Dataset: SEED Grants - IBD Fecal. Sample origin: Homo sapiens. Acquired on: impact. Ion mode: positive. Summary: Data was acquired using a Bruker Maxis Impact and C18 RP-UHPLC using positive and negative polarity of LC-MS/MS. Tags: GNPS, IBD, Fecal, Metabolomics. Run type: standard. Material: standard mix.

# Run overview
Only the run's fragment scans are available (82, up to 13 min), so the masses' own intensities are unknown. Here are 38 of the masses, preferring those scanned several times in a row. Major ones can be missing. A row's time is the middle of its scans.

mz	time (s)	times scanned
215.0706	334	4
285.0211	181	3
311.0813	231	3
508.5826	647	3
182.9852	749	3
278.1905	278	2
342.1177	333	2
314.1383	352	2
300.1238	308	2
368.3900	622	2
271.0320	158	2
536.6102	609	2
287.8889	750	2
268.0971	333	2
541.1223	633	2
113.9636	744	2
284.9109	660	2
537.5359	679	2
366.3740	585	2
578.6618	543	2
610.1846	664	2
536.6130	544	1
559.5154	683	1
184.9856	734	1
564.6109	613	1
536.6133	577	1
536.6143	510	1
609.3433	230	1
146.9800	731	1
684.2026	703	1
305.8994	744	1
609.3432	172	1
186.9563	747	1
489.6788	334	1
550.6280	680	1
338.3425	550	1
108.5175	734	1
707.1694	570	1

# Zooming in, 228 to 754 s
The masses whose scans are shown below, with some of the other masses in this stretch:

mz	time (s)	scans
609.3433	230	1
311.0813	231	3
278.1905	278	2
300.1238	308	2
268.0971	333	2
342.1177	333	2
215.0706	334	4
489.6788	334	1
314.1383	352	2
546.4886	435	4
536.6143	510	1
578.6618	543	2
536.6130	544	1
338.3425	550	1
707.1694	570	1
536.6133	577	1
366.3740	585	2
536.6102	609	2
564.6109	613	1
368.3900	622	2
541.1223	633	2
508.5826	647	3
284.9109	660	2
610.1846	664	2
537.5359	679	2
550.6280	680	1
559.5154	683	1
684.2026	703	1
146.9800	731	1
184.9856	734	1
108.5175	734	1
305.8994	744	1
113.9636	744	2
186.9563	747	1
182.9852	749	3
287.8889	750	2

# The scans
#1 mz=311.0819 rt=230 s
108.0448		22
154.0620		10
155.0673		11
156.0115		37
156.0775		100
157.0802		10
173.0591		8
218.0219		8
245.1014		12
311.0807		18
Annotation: Likely Sulfadimethoxine, COc1cc(NS(=O)(=O)c2ccc(N)cc2)nc(OC)n1 (C12H14N4O4S, [M+H]+). (p = 0.79).
Assigned peaks:
  108.0448 C6H6NO+
  156.0115 C6H6NO2S+ (*S(=O)(=O)c1ccc(N)cc1)
  218.0219 C6H8N3O4S+ (*S(=O)(=O)Nc1cc(OC)nc(OC)n1)
  245.1014 C12H13N4O2+ (loss of H2O2S)
  311.0807 precursor
Ranked candidates for C12H14N4O4S [M+H]+:
  Sulfadimethoxine, COc1cc(NS(=O)(=O)c2ccc(N)cc2)nc(OC)n1: 0.79
  sulphamoprine, COc1cc(OC)nc(NS(=O)(=O)c2ccc(N)cc2)n1: 0.09
  Sulfadoxine, COc1ncnc(NS(=O)(=O)c2ccc(N)cc2)c1OC: 0.05
  not listed: 0.07

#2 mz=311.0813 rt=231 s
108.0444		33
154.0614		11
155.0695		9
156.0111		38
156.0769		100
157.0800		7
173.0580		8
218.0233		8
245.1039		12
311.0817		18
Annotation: Likely Sulfadimethoxine, COc1cc(NS(=O)(=O)c2ccc(N)cc2)nc(OC)n1 (C12H14N4O4S, [M+H]+). (p = 0.79). Class: Benzene and substituted derivatives.
Assigned peaks:
  108.0444 C6H6NO+
  154.0614 C6H8N3O2+ (*Nc1cc(OC)nc(OC)n1)
  155.0695 C8H11O3+
  156.0111 C6H6NO2S+ (*S(=O)(=O)c1ccc(N)cc1)
  156.0769 C6H10N3O2+ (*Nc1cc(OC)nc(OC)n1)
  218.0233 C6H8N3O4S+ (*S(=O)(=O)Nc1cc(OC)nc(OC)n1)
  245.1039 C12H13N4O2+ (loss of H2O2S)
  311.0817 precursor
Ranked candidates for C12H14N4O4S [M+H]+:
  Sulfadimethoxine, COc1cc(NS(=O)(=O)c2ccc(N)cc2)nc(OC)n1: 0.79
  sulphamoprine, COc1cc(OC)nc(NS(=O)(=O)c2ccc(N)cc2)n1: 0.09
  Sulfadoxine, COc1ncnc(NS(=O)(=O)c2ccc(N)cc2)c1OC: 0.05
  not listed: 0.07

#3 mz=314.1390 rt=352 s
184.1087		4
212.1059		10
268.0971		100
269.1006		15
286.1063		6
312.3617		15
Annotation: Likely Coumarin 314, CCOC(=O)c1cc2cc3c4c(c2oc1=O)CCCN4CCC3 (C18H19NO4, [M+H]+). (p = 0.90). Class: Coumarins and derivatives.
Assigned peaks:
  212.1059 C14H14NO+
  268.0971 C16H14NO3+ (loss of C2H6O)
  286.1063 C16H16NO4+ (loss of C2H4)
Ranked candidates for C18H19NO4 [M+H]+:
  Coumarin 314, CCOC(=O)c1cc2cc3c4c(c2oc1=O)CCCN4CCC3: 0.90
  not listed: 0.10

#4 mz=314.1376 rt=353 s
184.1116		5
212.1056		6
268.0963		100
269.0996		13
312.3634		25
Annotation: Likely Coumarin 314, CCOC(=O)c1cc2cc3c4c(c2oc1=O)CCCN4CCC3 (C18H19NO4, [M+H]+). (p = 0.87). Class: Coumarins and derivatives.
Assigned peaks:
  184.1116 C13H14N+
  212.1056 C14H14NO+
  268.0963 C16H14NO3+ (loss of C2H6O)
Ranked candidates for C18H19NO4 [M+H]+:
  Coumarin 314, CCOC(=O)c1cc2cc3c4c(c2oc1=O)CCCN4CCC3: 0.87
  not listed: 0.13

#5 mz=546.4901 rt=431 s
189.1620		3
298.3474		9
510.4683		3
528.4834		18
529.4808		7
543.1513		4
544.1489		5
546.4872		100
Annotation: Tentative composition C35H64NO3+.

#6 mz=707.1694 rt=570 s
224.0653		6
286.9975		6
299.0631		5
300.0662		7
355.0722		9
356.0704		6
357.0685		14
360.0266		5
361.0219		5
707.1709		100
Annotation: Likely siloxane background ion. (p = 0.95)

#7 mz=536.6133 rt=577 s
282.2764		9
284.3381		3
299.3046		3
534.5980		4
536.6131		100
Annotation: Tentative composition C37H78N+.

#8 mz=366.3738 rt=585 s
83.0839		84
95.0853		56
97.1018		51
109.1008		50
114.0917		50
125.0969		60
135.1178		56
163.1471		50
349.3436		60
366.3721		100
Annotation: Composition C24H48NO+; not identified further. (p = 0.99). Class: Fatty Acyls.
Assigned peaks:
  95.0853 C7H11+
  97.1018 C7H13+
  109.1008 C8H13+
  114.0917 C6H12NO+
  125.0969 C8H13O+
  135.1178 C10H15+
  163.1471 C12H19+
  349.3436 C24H45O+ (loss of NH3)
  366.3721 precursor

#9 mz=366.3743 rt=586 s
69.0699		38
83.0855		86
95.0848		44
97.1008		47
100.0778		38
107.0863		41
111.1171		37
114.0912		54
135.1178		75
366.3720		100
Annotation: Likely the lipid FA 24:1 amide (C24H47NO, [M+H]+). (p = 0.73).
Assigned peaks:
  69.0699 C5H9+
  83.0855 C6H11+
  95.0848 C7H11+
  97.1008 C7H13+
  107.0863 C8H11+
  111.1171 C8H15+
  114.0912 C6H12NO+
  135.1178 C10H15+
  366.3720 precursor

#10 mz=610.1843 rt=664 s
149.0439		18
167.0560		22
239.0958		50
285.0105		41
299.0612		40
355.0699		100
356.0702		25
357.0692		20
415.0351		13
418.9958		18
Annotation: Likely siloxane background ion. (p = 0.95)

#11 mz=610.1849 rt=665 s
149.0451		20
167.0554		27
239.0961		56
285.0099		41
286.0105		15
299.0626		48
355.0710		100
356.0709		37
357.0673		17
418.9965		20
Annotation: Likely siloxane background ion. (p = 0.95)

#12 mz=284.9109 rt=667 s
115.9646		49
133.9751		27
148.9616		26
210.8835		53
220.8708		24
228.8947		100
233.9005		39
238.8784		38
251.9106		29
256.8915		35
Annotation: Likely inorganic or metal-containing ion. (p = 0.80)

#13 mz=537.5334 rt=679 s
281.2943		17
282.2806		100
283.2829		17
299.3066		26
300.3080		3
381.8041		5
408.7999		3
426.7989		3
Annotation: [M+H]+ of C34H68N2O2; a weak lead is N-[2-(hexadecanoylamino)ethyl]hexadecanamide, CCCCCCCCCCCCCCCC(=O)NCCNC(=O)CCCCCCCCCCCCCCC or something close to it. (p = 0.66).
Assigned peaks:
  281.2943 C18H37N2+
  282.2806 C18H36NO+
  299.3066 C18H39N2O+

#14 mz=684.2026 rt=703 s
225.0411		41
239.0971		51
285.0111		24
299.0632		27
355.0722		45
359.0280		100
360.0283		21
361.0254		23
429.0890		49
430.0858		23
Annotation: Likely siloxane background ion. (p = 0.95)

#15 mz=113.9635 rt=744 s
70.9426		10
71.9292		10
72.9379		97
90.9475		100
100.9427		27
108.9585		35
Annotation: Likely inorganic or metal-containing ion. (p = 0.80)

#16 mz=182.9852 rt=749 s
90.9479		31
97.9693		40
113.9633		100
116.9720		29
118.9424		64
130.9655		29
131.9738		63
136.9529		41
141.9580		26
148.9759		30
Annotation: Likely inorganic or metal-containing ion. (p = 0.80)

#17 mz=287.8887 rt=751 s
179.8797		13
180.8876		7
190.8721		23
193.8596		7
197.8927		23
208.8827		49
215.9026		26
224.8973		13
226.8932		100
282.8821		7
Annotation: Likely inorganic or metal-containing ion. (p = 0.80)

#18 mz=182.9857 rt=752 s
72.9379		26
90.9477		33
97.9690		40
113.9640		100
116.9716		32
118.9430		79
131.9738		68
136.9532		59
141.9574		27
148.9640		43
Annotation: Likely inorganic or metal-containing ion. (p = 0.80)

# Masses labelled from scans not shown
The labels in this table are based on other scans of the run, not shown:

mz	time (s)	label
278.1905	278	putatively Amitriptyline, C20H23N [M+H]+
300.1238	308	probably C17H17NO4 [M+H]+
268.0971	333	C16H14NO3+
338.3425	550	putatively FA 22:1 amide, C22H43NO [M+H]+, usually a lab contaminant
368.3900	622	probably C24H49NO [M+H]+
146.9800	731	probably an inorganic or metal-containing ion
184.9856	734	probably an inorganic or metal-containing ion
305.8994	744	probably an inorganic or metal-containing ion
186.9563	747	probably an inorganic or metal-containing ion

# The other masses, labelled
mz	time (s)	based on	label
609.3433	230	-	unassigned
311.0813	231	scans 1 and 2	likely Sulfadimethoxine, C12H14N4O4S [M+H]+, often an added standard
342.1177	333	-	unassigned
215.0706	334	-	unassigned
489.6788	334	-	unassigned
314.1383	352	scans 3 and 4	likely Coumarin 314, C18H19NO4 [M+H]+, usually a lab contaminant
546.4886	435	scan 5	tentatively C35H64NO3+
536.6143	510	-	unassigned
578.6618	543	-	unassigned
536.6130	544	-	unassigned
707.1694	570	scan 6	probably a siloxane background ion
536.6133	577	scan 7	tentatively C37H78N+
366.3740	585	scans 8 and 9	likely FA 24:1 amide, C24H47NO [M+H]+, usually a lab contaminant
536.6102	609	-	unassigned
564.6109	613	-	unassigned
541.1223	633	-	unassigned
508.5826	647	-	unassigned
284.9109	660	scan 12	probably an inorganic or metal-containing ion
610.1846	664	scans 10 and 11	probably a siloxane background ion
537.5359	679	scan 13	tentatively N-[2-(hexadecanoylamino)ethyl]hexadecanamide or an isomer, C34H68N2O2 [M+H]+, usually a lab contaminant
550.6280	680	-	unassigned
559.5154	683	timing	probably [M+Na]+ of the molecule that gives 537.5359 (tentatively N-[2-(hexadecanoylamino)ethyl]hexadecanamide or an isomer), usually a lab contaminant
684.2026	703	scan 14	probably a siloxane background ion
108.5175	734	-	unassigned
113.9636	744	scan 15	probably an inorganic or metal-containing ion
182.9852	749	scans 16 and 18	probably an inorganic or metal-containing ion
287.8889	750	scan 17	probably an inorganic or metal-containing ion

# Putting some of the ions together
- At 679 s, 2 masses probably come from one molecule, tentatively N-[2-(hexadecanoylamino)ethyl]hexadecanamide or an isomer (C34H68N2O2), usually a lab contaminant: 537.5359 [M+H]+ and 559.5154 [M+Na]+.